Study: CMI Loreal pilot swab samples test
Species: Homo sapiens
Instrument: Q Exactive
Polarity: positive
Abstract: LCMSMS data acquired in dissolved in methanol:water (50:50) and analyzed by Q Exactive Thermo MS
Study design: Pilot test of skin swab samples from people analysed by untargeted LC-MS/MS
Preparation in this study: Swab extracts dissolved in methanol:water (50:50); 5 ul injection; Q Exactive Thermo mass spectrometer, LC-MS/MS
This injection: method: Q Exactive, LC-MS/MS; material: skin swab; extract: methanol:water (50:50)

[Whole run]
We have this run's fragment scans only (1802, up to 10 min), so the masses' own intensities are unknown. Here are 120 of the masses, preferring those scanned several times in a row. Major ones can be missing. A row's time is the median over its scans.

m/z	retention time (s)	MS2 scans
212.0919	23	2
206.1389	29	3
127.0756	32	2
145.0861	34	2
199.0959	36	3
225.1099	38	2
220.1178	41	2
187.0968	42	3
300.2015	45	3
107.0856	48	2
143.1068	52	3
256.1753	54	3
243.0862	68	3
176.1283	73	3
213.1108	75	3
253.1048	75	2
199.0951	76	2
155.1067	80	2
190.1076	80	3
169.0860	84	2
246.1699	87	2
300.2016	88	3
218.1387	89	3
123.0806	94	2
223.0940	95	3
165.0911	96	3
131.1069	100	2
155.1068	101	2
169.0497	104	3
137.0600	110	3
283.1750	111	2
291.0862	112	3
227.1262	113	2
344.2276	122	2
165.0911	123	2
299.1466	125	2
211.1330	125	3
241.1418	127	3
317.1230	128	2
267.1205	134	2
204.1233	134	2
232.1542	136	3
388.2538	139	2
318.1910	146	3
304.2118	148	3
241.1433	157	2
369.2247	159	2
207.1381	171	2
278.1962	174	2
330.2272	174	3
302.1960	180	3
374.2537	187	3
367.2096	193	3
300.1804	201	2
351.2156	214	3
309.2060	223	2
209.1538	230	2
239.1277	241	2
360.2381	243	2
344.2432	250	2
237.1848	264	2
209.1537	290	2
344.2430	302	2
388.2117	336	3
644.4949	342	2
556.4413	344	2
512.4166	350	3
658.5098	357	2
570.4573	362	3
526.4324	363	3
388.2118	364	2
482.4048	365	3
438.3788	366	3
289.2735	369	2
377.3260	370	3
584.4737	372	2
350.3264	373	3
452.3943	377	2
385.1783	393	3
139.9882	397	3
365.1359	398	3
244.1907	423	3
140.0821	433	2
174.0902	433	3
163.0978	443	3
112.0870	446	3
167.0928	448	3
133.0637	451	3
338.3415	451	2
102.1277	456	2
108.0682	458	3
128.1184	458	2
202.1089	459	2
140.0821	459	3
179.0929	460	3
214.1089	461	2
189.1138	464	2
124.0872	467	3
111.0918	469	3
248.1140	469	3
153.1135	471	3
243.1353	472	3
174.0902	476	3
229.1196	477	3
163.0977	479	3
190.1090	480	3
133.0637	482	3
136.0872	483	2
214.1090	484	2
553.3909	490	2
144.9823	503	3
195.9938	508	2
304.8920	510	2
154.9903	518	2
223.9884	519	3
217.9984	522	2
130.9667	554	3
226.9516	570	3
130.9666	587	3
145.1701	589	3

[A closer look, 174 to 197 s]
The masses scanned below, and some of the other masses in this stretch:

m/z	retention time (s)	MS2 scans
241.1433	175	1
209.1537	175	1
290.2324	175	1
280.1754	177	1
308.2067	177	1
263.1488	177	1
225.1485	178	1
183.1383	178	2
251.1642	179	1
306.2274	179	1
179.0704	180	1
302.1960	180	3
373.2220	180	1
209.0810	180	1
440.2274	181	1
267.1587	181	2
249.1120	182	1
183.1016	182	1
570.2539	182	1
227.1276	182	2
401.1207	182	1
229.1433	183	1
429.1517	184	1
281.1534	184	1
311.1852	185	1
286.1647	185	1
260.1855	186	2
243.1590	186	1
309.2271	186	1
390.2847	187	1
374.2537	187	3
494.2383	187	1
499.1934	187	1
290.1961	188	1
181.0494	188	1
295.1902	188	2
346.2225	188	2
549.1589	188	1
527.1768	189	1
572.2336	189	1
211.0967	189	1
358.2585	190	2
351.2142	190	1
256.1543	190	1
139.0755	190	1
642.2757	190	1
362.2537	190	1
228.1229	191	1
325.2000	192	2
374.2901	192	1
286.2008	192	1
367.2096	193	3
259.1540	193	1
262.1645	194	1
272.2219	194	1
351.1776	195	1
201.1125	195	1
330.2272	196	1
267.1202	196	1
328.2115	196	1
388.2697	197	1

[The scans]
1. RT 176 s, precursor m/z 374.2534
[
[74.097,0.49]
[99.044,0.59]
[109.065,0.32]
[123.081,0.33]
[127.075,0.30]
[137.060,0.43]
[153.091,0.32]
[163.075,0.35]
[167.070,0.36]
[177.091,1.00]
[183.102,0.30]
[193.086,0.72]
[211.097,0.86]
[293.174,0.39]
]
The ion is C19H36NO6+.
Annotated peaks: m/z 99.044 C5H7O2+; m/z 109.065 C7H9O+; m/z 123.081 C8H11O+; m/z 127.075 C7H11O2+; m/z 137.060 C8H9O2+; m/z 153.091 C9H13O2+; m/z 163.075 C10H11O2+; m/z 167.070 C9H11O3+; m/z 177.091 C11H13O2+; m/z 183.102 C10H15O3+; m/z 193.086 C11H13O3+; m/z 293.174 C17H25O4+

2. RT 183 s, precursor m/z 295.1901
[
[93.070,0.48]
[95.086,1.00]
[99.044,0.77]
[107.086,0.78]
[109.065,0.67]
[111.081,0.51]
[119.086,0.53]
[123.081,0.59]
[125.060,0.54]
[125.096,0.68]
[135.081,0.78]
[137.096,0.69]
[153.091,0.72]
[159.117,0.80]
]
The ion is C17H27O4+.
Annotated peaks: m/z 93.070 C7H9+; m/z 95.086 C7H11+; m/z 99.044 C5H7O2+; m/z 107.086 C8H11+; m/z 109.065 C7H9O+; m/z 111.081 C7H11O+; m/z 119.086 C9H11+; m/z 123.081 C8H11O+; m/z 125.060 C7H9O2+; m/z 125.096 C8H13O+; m/z 135.081 C9H11O+; m/z 137.096 C9H13O+; m/z 153.091 C9H13O2+; m/z 159.117 C12H15+

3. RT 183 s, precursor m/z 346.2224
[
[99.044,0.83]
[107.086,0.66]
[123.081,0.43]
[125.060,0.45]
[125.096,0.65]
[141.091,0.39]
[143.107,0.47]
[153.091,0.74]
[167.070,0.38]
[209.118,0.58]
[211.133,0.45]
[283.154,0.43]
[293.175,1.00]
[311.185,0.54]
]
The ion is C17H32NO6+.
Annotated peaks: m/z 99.044 C5H7O2+; m/z 107.086 C8H11+; m/z 123.081 C8H11O+; m/z 125.060 C7H9O2+; m/z 125.096 C8H13O+; m/z 141.091 C8H13O2+; m/z 143.107 C8H15O2+; m/z 153.091 C9H13O2+; m/z 167.070 C9H11O3+; m/z 211.133 C12H19O3+; m/z 283.154 C15H23O5+; m/z 293.175 C17H25O4+ (2 H2O + NH3 lost); m/z 311.185 C17H27O5+ (H2O + NH3 lost)

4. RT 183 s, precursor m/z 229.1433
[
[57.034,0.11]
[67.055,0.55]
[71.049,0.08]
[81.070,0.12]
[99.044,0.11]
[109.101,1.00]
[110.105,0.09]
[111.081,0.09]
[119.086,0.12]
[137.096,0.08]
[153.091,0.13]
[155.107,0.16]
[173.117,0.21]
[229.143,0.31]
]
Likely formula C12H20O4 ([M+H]+, ion C12H21O4+).
Annotated peaks: m/z 57.034 C3H5O+; m/z 67.055 C5H7+; m/z 71.049 C4H7O+; m/z 81.070 C6H9+; m/z 99.044 C5H7O2+; m/z 109.101 C8H13+; m/z 111.081 C7H11O+; m/z 119.086 C9H11+; m/z 137.096 C9H13O+ (C3H8O3 lost); m/z 153.091 C9H13O2+ (C3H8O2 lost); m/z 155.107 C9H15O2+ (C3H6O2 lost); m/z 173.117 C9H17O3+ (C3H4O lost); m/z 229.143 precursor

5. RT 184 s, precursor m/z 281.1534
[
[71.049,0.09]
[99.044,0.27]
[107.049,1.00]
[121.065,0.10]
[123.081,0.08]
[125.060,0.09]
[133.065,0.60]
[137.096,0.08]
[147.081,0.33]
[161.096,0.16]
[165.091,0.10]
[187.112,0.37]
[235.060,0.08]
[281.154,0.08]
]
The ion is C19H21O2+.
Annotated peaks: m/z 71.049 C4H7O+; m/z 99.044 C5H7O2+; m/z 107.049 C7H7O+; m/z 121.065 C8H9O+; m/z 123.081 C8H11O+; m/z 125.060 C7H9O2+; m/z 133.065 C9H9O+; m/z 137.096 C9H13O+; m/z 147.081 C10H11O+; m/z 161.096 C11H13O+; m/z 165.091 C10H13O2+; m/z 187.112 C13H15O+ (C6H6O lost); m/z 281.154 precursor

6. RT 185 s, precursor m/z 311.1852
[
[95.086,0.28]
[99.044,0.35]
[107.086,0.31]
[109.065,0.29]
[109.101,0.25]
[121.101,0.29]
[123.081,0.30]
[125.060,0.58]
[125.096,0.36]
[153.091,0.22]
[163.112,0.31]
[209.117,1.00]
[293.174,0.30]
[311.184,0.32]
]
Tentative composition C17H27O5+. This ion alone may not settle the call.
Annotated peaks: m/z 95.086 C7H11+; m/z 99.044 C5H7O2+; m/z 107.086 C8H11+; m/z 109.065 C7H9O+; m/z 109.101 C8H13+; m/z 121.101 C9H13+; m/z 123.081 C8H11O+; m/z 125.060 C7H9O2+; m/z 125.096 C8H13O+; m/z 153.091 C9H13O2+; m/z 163.112 C11H15O+; m/z 209.117 C12H17O3+; m/z 293.174 C17H25O4+ (H2O lost); m/z 311.184 precursor

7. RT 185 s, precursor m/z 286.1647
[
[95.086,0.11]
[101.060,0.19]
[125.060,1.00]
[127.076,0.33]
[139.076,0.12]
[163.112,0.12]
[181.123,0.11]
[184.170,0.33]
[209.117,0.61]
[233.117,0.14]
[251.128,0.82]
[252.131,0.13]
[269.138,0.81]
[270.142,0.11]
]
The ion is C14H24NO5+.
Annotated peaks: m/z 95.086 C7H11+; m/z 101.060 C5H9O2+; m/z 125.060 C7H9O2+; m/z 127.076 C7H11O2+; m/z 139.076 C8H11O2+; m/z 163.112 C11H15O+; m/z 181.123 C11H17O2+; m/z 184.170 C11H22NO+; m/z 209.117 C12H17O3+ (C2H7NO2 lost); m/z 233.117 C14H17O3+ (2 H2O + NH3 lost); m/z 251.128 C14H19O4+ (H2O + NH3 lost); m/z 269.138 C14H21O5+ (NH3 lost)

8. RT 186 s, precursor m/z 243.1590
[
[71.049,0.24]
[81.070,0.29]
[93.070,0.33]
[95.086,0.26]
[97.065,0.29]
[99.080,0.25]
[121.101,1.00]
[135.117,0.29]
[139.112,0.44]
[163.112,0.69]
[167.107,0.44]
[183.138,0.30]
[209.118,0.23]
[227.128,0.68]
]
Likely formula C13H22O4 ([M+H]+, ion C13H23O4+).
Annotated peaks: m/z 71.049 C4H7O+; m/z 81.070 C6H9+; m/z 93.070 C7H9+; m/z 95.086 C7H11+; m/z 97.065 C6H9O+; m/z 99.080 C6H11O+; m/z 121.101 C9H13+; m/z 135.117 C10H15+; m/z 139.112 C9H15O+; m/z 163.112 C11H15O+; m/z 167.107 C10H15O2+ (C3H8O2 lost); m/z 183.138 C11H19O2+ (C2H4O2 lost); m/z 209.118 C12H17O3+; m/z 227.128 C12H19O4+ (CH4 lost)

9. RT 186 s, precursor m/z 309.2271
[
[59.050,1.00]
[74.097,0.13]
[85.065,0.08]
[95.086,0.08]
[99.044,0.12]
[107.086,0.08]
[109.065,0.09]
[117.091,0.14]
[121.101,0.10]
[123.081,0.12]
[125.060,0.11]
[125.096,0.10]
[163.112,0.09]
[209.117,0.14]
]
Likely formula C15H32O6 ([M+H]+, ion C15H33O6+).
Annotated peaks: m/z 59.050 C3H7O+; m/z 85.065 C5H9O+; m/z 95.086 C7H11+; m/z 99.044 C5H7O2+; m/z 107.086 C8H11+; m/z 109.065 C7H9O+; m/z 117.091 C6H13O2+; m/z 121.101 C9H13+; m/z 123.081 C8H11O+; m/z 125.060 C7H9O2+; m/z 125.096 C8H13O+; m/z 163.112 C11H15O+
Possible structures for C15H32O6 [M+H]+ (probability): PPG (5), CC(O)COC(C)COC(C)COC(C)COC(C)CO, p=0.14; CC(O)COCC(C)OC(C)COCC(C)OC(C)CO, p=0.05; CC(O)COC(C)COCC(C)OCC(C)OCC(C)O, p=0.05; something else, p=0.76

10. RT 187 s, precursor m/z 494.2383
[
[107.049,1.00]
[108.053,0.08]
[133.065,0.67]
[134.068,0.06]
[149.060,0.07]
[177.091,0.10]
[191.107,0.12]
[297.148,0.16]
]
1,7-bis(4-hydroxyphenyl)-5-[(2R,3R,4S,5S,6R)-3,4,5-trihydroxy-6-(hydroxymethyl)oxan-2-yl]oxyheptan-3-one, C25H32O9, [M+NH4]+, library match (level 2). SMILES C(CC(CC(=O)CCc1ccc(O)cc1)OC1OC(CO)C(O)C(O)C1O)c1ccc(O)cc1 Stereochemistry is not determined. Belongs to Phenylpropanoids and polyketides > Diarylheptanoids.
Annotated peaks: m/z 107.049 C7H7O+; m/z 133.065 C9H9O+; m/z 149.060 C9H9O2+; m/z 177.091 C11H13O2+; m/z 191.107 C12H15O2+; m/z 297.148 C19H21O3+

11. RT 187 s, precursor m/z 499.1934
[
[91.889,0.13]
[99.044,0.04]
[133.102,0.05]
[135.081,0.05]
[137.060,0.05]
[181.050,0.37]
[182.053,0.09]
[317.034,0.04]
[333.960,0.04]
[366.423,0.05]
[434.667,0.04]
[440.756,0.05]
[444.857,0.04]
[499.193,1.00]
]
Comes out with scan 10, and together they fit one molecule, C25H32O9, as [M+NH4]+ there and [M+Na]+ here. From this scan alone: [M+Na]+ of C25H32O9; probably O=C(CCc1ccc(O)cc1)CC(CCc1ccc(O)cc1)OC1OC(CO)C(O)C(O)C1O or a near isomer. Likely class: Diarylheptanoids. This ion alone may not settle the call.
Annotated peaks: m/z 99.044 C5H7O2+; m/z 133.102 C10H13+; m/z 135.081 C9H11O+; m/z 137.060 C8H9O2+; m/z 181.050 C9H9O4+; m/z 499.193 precursor

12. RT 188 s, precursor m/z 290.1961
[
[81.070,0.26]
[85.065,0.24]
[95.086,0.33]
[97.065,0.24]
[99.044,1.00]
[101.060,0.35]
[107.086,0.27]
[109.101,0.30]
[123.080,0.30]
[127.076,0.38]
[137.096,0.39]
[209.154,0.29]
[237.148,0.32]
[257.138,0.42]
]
Likely formula C14H24O5 ([M+NH4]+, ion C14H28NO5+).
Annotated peaks: m/z 81.070 C6H9+; m/z 85.065 C5H9O+; m/z 95.086 C7H11+; m/z 97.065 C6H9O+; m/z 99.044 C5H7O2+; m/z 101.060 C5H9O2+; m/z 107.086 C8H11+; m/z 109.101 C8H13+; m/z 123.080 C8H11O+; m/z 127.076 C7H11O2+; m/z 137.096 C9H13O+; m/z 209.154 C13H21O2+; m/z 237.148 C14H21O3+ (2 H2O + NH3 lost)

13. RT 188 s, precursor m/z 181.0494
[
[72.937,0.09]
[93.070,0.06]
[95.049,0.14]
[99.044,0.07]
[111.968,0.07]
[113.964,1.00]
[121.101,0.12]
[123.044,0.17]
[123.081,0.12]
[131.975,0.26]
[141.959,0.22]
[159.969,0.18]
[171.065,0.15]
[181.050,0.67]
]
The ion is C9H9O4+. Much of the strong signal is not assigned to this ion.

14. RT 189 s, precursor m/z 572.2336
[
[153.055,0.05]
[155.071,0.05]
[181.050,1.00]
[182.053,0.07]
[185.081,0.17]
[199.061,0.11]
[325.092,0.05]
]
Likely formula C26H34O13 ([M+NH4]+, ion C26H38NO13+). Likely class: Tannins.
Annotated peaks: m/z 153.055 C8H9O3+; m/z 155.071 C8H11O3+; m/z 181.050 C9H9O4+; m/z 185.081 C9H13O4+; m/z 199.061 C9H11O5+; m/z 325.092 C15H17O8+
Possible structures for C26H34O13 [M+NH4]+ (probability): COc1cc(C(=O)OCC2OC(Oc3c(OC)cc(CCCO)cc3OC)C(O)C(O)C2O)cc(OC)c1O (in silico), p=0.08; COc1cc(C(=O)OCC2OC(Oc3c(OC)cc(CC(C)O)cc3OC)C(O)C(O)C2O)cc(OC)c1O (in silico), p=0.03; something else, p=0.89

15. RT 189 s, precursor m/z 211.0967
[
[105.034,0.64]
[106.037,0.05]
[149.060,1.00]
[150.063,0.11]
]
[M+H]+ of C11H14O4, probably 2-(2-Hydroxyethoxy)ethyl benzoate, O=C(OCCOCCO)c1ccccc1. Likely class: Benzene and substituted derivatives.
Annotated peaks: m/z 105.034 C7H5O+ benzoyl; m/z 149.060 C9H9O2+ (C2H6O2 lost)
Possible structures for C11H14O4 [M+H]+ (probability): 2-(2-Hydroxyethoxy)ethyl benzoate, O=C(OCCOCCO)c1ccccc1, p=0.76; something else, p=0.24

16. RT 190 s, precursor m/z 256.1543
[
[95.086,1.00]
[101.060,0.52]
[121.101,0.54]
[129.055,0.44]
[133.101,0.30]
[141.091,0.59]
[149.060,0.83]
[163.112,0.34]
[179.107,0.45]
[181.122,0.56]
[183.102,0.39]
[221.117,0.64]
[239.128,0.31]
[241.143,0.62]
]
Tentative composition C13H22NO4+.
Annotated peaks: m/z 95.086 C7H11+; m/z 101.060 C5H9O2+; m/z 121.101 C9H13+; m/z 129.055 C6H9O3+; m/z 133.101 C10H13+; m/z 141.091 C8H13O2+; m/z 163.112 C11H15O+ (C2H7NO3 lost); m/z 179.107 C11H15O2+ (C2H7NO2 lost); m/z 181.122 C11H17O2+ (C2H5NO2 lost); m/z 183.102 C10H15O3+ (C3H7NO lost); m/z 221.117 C13H17O3+ (H2O + NH3 lost); m/z 239.128 C13H19O4+ (NH3 lost)

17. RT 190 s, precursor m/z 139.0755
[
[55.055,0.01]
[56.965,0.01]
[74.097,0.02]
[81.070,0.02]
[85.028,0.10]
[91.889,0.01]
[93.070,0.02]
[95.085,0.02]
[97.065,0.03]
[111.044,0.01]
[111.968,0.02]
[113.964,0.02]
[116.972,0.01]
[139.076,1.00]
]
Tentative composition C8H11O2+. The call may need more than this one scan.
Annotated peaks: m/z 55.055 C4H7+ (C4H4O2 lost); m/z 81.070 C6H9+ (C2H2O2 lost); m/z 85.028 C4H5O2+ (C4H6 lost); m/z 93.070 C7H9+ (CH2O2 lost); m/z 95.085 C7H11+ (CO2 lost); m/z 97.065 C6H9O+ (C2H2O lost); m/z 111.044 C6H7O2+ (C2H4 lost); m/z 139.076 precursor
Possible structures for C8H10O2 [M+H]+ (probability): 2-Acetyl-3,5-dimethylfuran, CC(=O)c1oc(C)cc1C, p=0.07; 3-Acetyl-2,5-dimethylfuran, CC(=O)c1cc(C)oc1C, p=0.05; 1-(4,5-dimethylfuran-2-yl)ethanone, CC(=O)c1cc(C)c(C)o1, p=0.03; something else, p=0.85

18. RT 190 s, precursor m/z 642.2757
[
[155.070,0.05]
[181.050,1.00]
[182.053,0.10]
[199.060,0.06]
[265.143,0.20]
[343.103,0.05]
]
Tentatively COc1cc(C(=O)OCC2OC(OC3CC4(C)COC(C)(C3)C4(O)C=CC(C)=CC(=O)O)C(O)C(O)C2O)cc(OC)c1O or a related isomer (C30H40O14, [M+NH4]+).
Annotated peaks: m/z 155.070 C8H11O3+; m/z 181.050 C9H9O4+; m/z 199.060 C9H11O5+; m/z 265.143 C15H21O4+; m/z 343.103 C15H19O9+

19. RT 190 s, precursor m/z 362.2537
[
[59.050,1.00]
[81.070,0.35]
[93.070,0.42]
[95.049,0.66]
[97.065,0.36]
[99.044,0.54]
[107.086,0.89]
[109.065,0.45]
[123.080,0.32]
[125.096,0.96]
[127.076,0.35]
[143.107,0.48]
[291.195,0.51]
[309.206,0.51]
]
Likely formula C18H32O6 ([M+NH4]+, ion C18H36NO6+).
Annotated peaks: m/z 59.050 C3H7O+; m/z 81.070 C6H9+; m/z 93.070 C7H9+; m/z 95.049 C6H7O+; m/z 97.065 C6H9O+; m/z 99.044 C5H7O2+; m/z 107.086 C8H11+; m/z 109.065 C7H9O+; m/z 123.080 C8H11O+; m/z 125.096 C8H13O+; m/z 127.076 C7H11O2+; m/z 143.107 C8H15O2+; m/z 291.195 C18H27O3+; m/z 309.206 C18H29O4+ (2 H2O + NH3 lost)
Possible structures for C18H32O6 [M+NH4]+ (probability): delta14-10-PhytoF, CCC(O)C=CC1OC(C(O)CCCCCCCC(=O)O)CC1O, p=0.06; delta14-9-PhytoF, CCC(O)C=CC(O)C1CC(O)C(CCCCCCCC(=O)O)O1, p=0.05; FA 18:2+4O, CCC(O)C1CC(O)C(C=CC(O)CCCCCCCC(=O)O)O1, p=0.04; something else, p=0.85

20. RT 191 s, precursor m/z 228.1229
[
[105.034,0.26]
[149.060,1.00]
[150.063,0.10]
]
Appears at about the same time as scan 15, and the two masses fit one molecule, C11H14O4, as [M+H]+ there and [M+NH4]+ here. [M+NH4]+ of C11H14O4, probably 2-(2-Hydroxyethoxy)ethyl benzoate, O=C(OCCOCCO)c1ccccc1. Likely class: Benzene and substituted derivatives.
Annotated peaks: m/z 105.034 C7H5O+ benzoyl; m/z 149.060 C9H9O2+
Possible structures for C11H14O4 [M+NH4]+ (probability): 2-(2-Hydroxyethoxy)ethyl benzoate, O=C(OCCOCCO)c1ccccc1, p=0.82; something else, p=0.18

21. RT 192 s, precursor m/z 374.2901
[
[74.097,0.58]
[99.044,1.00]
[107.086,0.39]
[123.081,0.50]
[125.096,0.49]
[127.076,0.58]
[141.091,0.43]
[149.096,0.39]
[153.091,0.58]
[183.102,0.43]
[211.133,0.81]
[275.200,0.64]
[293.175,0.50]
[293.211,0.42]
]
Formula candidates: C20H40NO5+, score 0.77. If C20H40NO5+: fragments: 293.211 C18H29O3+, 275.200 C18H27O2+, 183.102 C10H15O3+, 153.091 C9H13O2+, 149.096 C10H13O+, 141.091 C8H13O2+, 127.076 C7H11O2+, 125.096 C8H13O+, 123.081 C8H11O+, 107.086 C8H11+, 99.044 C5H7O2+.

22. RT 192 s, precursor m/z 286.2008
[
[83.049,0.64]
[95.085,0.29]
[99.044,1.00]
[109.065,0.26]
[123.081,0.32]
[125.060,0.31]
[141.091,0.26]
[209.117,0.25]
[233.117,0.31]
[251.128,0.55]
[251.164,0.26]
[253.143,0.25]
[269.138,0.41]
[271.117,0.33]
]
Likely formula C15H24O4 ([M+NH4]+, ion C15H28NO4+).
Annotated peaks: m/z 83.049 C5H7O+; m/z 95.085 C7H11+; m/z 99.044 C5H7O2+; m/z 109.065 C7H9O+; m/z 123.081 C8H11O+; m/z 125.060 C7H9O2+; m/z 141.091 C8H13O2+; m/z 209.117 C12H17O3+; m/z 251.164 C15H23O3+ (H2O + NH3 lost)

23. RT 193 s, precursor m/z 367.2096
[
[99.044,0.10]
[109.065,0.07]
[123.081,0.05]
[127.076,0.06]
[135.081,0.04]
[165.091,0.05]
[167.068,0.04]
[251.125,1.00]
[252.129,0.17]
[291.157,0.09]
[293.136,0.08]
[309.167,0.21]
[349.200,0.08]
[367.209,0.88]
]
Comes out with scan 19, and together they fit one molecule, C18H32O6, as [M+NH4]+ there and [M+Na]+ here. So this ion is probably C18H32NaO6+.
Annotated peaks: m/z 99.044 C5H7O2+; m/z 109.065 C7H9O+; m/z 123.081 C8H11O+; m/z 127.076 C7H11O2+; m/z 135.081 C9H11O+; m/z 165.091 C10H13O2+; m/z 167.068 C7H12NaO3+; m/z 251.125 C12H20NaO4+; m/z 291.157 C15H24NaO4+ (C3H8O2 lost); m/z 293.136 C14H22NaO5+ (C4H10O lost); m/z 309.167 C15H26NaO5+ (C3H6O lost); m/z 367.209 precursor

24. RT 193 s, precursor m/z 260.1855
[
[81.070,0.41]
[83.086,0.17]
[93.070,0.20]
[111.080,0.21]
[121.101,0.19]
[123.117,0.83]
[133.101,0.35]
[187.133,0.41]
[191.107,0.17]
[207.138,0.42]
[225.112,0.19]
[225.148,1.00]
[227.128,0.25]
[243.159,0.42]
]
The ion is C13H26NO4+.
Annotated peaks: m/z 81.070 C6H9+; m/z 83.086 C6H11+; m/z 93.070 C7H9+; m/z 111.080 C7H11O+; m/z 121.101 C9H13+; m/z 123.117 C9H15+; m/z 133.101 C10H13+; m/z 187.133 C10H19O3+ (C3H7NO lost); m/z 207.138 C13H19O2+ (2 H2O + NH3 lost); m/z 225.148 C13H21O3+ (H2O + NH3 lost); m/z 243.159 C13H23O4+ (NH3 lost)

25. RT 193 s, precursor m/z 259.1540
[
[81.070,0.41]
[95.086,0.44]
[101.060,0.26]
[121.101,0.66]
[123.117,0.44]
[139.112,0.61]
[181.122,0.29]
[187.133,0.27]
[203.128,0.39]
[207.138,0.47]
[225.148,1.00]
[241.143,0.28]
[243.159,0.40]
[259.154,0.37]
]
The ion is C13H23O5+.
Annotated peaks: m/z 81.070 C6H9+; m/z 95.086 C7H11+; m/z 101.060 C5H9O2+; m/z 121.101 C9H13+; m/z 123.117 C9H15+; m/z 139.112 C9H15O+; m/z 181.122 C11H17O2+ (C2H6O3 lost); m/z 187.133 C10H19O3+ (C3H4O2 lost); m/z 203.128 C10H19O4+ (C3H4O lost); m/z 241.143 C13H21O4+ (H2O lost); m/z 259.154 precursor

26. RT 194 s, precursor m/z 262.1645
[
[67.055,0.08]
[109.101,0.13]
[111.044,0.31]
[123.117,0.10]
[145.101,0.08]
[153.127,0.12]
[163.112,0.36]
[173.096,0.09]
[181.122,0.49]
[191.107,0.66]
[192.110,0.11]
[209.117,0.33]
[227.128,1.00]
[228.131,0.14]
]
Likely formula C12H20O5 ([M+NH4]+, ion C12H24NO5+).
Annotated peaks: m/z 67.055 C5H7+; m/z 109.101 C8H13+; m/z 111.044 C6H7O2+; m/z 123.117 C9H15+; m/z 145.101 C11H13+; m/z 153.127 C10H17O+; m/z 163.112 C11H15O+; m/z 173.096 C12H13O+; m/z 181.122 C11H17O2+; m/z 191.107 C12H15O2+; m/z 209.117 C12H17O3+ (2 H2O + NH3 lost); m/z 227.128 C12H19O4+ (H2O + NH3 lost)

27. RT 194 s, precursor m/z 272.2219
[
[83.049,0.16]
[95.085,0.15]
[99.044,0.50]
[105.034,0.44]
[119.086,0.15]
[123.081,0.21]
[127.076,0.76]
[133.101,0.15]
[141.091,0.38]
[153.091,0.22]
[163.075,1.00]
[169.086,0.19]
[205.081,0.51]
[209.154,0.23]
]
Tentative composition C15H30NO3+.
Annotated peaks: m/z 83.049 C5H7O+; m/z 95.085 C7H11+; m/z 99.044 C5H7O2+; m/z 105.034 C7H5O+; m/z 119.086 C9H11+; m/z 123.081 C8H11O+; m/z 127.076 C7H11O2+; m/z 133.101 C10H13+; m/z 141.091 C8H13O2+; m/z 209.154 C13H21O2+

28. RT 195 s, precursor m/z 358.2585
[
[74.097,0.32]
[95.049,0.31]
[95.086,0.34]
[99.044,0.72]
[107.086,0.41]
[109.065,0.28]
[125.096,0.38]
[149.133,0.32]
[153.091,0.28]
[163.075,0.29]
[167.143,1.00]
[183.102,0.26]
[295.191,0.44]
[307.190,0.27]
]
Tentative composition C19H36NO5+.
Annotated peaks: m/z 95.049 C6H7O+; m/z 95.086 C7H11+; m/z 99.044 C5H7O2+; m/z 107.086 C8H11+; m/z 109.065 C7H9O+; m/z 125.096 C8H13O+; m/z 149.133 C11H17+; m/z 153.091 C9H13O2+; m/z 163.075 C10H11O2+; m/z 167.143 C11H19O+; m/z 183.102 C10H15O3+; m/z 295.191 C17H27O4+

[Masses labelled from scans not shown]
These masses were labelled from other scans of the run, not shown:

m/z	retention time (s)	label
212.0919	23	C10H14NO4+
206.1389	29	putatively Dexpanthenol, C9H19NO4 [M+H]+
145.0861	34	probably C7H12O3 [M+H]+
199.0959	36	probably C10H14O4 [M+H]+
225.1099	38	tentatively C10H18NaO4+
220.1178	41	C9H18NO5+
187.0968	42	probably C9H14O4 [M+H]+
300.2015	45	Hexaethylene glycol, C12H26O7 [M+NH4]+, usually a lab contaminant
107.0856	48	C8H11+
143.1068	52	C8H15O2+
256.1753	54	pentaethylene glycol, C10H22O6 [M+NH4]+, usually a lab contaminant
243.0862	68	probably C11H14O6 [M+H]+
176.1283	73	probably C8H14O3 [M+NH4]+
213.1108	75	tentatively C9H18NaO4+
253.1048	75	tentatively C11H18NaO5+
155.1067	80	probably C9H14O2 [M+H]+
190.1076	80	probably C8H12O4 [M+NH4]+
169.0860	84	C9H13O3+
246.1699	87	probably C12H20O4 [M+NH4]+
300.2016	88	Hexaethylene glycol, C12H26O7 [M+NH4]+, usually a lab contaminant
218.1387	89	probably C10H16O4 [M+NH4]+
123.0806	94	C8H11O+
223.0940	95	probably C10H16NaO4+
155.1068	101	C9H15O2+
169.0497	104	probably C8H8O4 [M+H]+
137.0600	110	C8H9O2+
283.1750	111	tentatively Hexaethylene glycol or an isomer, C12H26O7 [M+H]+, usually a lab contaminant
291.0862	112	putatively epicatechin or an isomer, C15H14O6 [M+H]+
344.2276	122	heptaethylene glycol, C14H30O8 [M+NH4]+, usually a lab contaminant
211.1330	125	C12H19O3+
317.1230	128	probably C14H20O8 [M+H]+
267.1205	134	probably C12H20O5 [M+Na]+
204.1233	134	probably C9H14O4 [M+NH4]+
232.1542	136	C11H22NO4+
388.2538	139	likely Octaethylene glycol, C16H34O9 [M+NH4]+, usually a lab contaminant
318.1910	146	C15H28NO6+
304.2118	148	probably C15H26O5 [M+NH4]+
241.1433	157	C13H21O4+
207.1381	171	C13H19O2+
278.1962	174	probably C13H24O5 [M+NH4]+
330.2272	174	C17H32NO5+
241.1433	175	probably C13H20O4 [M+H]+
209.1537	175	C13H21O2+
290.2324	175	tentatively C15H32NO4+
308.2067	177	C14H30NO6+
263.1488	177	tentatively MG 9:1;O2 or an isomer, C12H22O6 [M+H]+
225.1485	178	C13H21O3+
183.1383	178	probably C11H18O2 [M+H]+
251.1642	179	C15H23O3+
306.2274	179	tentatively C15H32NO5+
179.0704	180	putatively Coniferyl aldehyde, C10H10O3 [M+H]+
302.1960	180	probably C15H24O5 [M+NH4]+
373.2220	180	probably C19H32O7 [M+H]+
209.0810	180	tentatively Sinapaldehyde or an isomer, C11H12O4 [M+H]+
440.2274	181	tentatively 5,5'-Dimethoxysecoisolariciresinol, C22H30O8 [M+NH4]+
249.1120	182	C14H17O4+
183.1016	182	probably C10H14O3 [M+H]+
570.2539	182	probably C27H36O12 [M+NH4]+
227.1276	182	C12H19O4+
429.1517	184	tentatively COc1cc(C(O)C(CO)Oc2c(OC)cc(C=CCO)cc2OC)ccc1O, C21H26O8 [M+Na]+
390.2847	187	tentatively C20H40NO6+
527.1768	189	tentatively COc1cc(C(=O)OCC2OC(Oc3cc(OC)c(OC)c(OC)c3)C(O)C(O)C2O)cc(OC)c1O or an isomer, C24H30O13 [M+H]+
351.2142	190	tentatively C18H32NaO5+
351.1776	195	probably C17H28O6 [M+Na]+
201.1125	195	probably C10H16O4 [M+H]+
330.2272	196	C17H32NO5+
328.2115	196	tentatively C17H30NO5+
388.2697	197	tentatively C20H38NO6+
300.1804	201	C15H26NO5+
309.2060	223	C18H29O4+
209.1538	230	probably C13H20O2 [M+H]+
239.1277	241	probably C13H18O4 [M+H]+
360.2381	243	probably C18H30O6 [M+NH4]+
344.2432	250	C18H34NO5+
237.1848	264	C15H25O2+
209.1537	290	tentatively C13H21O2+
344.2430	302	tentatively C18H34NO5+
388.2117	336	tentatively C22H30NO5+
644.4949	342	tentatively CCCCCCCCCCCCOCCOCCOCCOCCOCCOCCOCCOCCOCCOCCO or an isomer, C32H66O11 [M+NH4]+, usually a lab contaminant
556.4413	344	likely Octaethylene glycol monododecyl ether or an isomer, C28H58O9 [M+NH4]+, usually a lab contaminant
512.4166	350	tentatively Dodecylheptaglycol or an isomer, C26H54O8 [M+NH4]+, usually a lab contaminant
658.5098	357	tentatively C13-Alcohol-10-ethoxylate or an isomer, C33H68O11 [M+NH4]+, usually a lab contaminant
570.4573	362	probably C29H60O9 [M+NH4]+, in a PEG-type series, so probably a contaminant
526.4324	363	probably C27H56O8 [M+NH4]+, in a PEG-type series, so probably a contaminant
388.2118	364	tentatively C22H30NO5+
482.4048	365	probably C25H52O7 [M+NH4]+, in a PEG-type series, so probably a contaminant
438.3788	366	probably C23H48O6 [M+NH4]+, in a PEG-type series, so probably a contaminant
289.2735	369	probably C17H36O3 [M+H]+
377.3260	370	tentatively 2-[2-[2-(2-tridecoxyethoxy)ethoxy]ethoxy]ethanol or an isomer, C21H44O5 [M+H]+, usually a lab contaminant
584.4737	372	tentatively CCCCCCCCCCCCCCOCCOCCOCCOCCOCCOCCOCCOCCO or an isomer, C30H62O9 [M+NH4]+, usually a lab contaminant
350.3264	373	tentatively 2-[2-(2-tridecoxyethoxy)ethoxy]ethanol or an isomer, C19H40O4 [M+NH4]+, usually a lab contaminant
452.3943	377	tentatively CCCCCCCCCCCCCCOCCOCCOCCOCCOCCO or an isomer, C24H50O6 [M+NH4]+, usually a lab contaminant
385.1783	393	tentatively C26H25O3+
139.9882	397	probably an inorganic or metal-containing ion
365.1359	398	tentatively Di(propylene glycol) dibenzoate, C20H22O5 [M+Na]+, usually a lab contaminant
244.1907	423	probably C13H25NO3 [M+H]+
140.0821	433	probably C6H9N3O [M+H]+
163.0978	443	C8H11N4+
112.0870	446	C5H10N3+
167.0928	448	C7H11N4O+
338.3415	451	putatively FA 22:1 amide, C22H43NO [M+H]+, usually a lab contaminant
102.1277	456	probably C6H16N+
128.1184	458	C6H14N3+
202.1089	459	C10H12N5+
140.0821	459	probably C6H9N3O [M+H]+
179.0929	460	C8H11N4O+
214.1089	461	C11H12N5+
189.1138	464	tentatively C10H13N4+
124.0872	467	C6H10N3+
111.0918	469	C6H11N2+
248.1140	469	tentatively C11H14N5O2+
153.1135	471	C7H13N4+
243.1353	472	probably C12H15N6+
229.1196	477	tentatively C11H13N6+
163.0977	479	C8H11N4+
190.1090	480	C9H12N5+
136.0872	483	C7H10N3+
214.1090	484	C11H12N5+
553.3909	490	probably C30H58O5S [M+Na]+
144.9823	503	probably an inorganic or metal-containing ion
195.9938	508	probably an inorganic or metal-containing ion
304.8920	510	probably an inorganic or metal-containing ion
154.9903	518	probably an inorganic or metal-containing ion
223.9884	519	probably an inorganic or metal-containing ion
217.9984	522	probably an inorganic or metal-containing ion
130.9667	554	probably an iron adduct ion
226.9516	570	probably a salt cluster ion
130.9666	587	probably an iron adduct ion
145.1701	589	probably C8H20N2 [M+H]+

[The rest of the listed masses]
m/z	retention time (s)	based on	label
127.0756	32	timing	probably [M+H-H2O]+ of the molecule that gives 145.0861 (C7H12O3)
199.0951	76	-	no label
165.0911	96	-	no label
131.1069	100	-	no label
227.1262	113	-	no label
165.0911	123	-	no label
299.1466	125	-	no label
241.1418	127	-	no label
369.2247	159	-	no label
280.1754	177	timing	probably [M+NH4]+ of the molecule that gives 263.1488 (tentatively MG 9:1;O2 or an isomer)
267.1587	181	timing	probably [M+H-H2O]+ of the molecule that gives 302.1960 (C15H24O5)
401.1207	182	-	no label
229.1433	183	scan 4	probably C12H20O4 [M+H]+
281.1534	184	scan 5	C19H21O2+
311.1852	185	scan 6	tentatively C17H27O5+
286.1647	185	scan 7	C14H24NO5+
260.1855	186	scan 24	C13H26NO4+
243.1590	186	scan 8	probably C13H22O4 [M+H]+
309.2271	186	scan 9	probably C15H32O6 [M+H]+
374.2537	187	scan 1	C19H36NO6+
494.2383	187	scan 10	putatively 1,7-bis(4-hydroxyphenyl)-5-[(2R,3R,4S,5S,6R)-3,4,5-trihydroxy-6-(hydroxymethyl)oxan-2-yl]oxyheptan-3-one or an isomer, C25H32O9 [M+NH4]+
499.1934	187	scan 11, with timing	likely O=C(CCc1ccc(O)cc1)CC(CCc1ccc(O)cc1)OC1OC(CO)C(O)C(O)C1O or an isomer, C25H32O9 [M+Na]+, though it may just be [M+Na]+ of the molecule that gives 494.2383 (C25H32O9)
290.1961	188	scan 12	probably C14H24O5 [M+NH4]+
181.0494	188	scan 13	probably C9H9O4+ (the spectrum may be mixed)
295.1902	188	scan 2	C17H27O4+
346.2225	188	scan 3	C17H32NO6+
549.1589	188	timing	probably [M+Na]+ of the molecule that gives 527.1768 (C24H30O13)
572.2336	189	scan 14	probably C26H34O13 [M+NH4]+
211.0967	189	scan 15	likely 2-(2-Hydroxyethoxy)ethyl benzoate, C11H14O4 [M+H]+, usually a lab contaminant
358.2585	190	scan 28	tentatively C19H36NO5+
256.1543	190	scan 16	tentatively C13H22NO4+
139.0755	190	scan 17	tentatively C8H11O2+
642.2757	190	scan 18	tentatively COc1cc(C(=O)OCC2OC(OC3CC4(C)COC(C)(C3)C4(O)C=CC(C)=CC(=O)O)C(O)C(O)C2O)cc(OC)c1O or an isomer, C30H40O14 [M+NH4]+
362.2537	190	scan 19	probably C18H32O6 [M+NH4]+
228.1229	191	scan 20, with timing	probably [M+NH4]+ of the molecule that gives 211.0967 (likely 2-(2-Hydroxyethoxy)ethyl benzoate), usually a lab contaminant
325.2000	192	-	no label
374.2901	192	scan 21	no label
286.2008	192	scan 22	probably C15H24O4 [M+NH4]+
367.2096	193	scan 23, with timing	probably [M+Na]+ of the molecule that gives 362.2537 (C18H32O6)
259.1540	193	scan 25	C13H23O5+
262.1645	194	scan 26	probably C12H20O5 [M+NH4]+
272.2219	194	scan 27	tentatively C15H30NO3+
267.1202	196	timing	probably [M+Na]+ of the molecule that gives 262.1645 (C12H20O5)
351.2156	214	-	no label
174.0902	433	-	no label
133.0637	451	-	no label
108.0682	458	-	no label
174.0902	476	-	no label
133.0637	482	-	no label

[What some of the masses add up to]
- At 34 s, 2 masses probably come from one molecule, C7H12O3: 145.0861 [M+H]+ and 127.0756 [M+H-H2O]+.
- At 177 s, 2 masses probably come from one molecule, tentatively MG 9:1;O2 or an isomer (C12H22O6): 263.1488 [M+H]+ and 280.1754 [M+NH4]+.
- At 180 s, 2 masses probably come from one molecule, C15H24O5: 302.1960 [M+NH4]+ and 267.1587 [M+H-H2O]+.
- At 189 s, 2 masses probably come from one molecule, tentatively COc1cc(C(=O)OCC2OC(Oc3cc(OC)c(OC)c(OC)c3)C(O)C(O)C2O)cc(OC)c1O or an isomer (C24H30O13): 527.1768 [M+H]+ and 549.1589 [M+Na]+.
- At 189 s, 2 masses probably come from one molecule, likely 2-(2-Hydroxyethoxy)ethyl benzoate (C11H14O4), usually a lab contaminant: 211.0967 [M+H]+ and 228.1229 [M+NH4]+.
- At 190 s, 2 masses probably come from one molecule, C18H32O6: 362.2537 [M+NH4]+ and 367.2096 [M+Na]+.
- At 194 s, 2 masses probably come from one molecule, C12H20O5: 262.1645 [M+NH4]+ and 267.1202 [M+Na]+.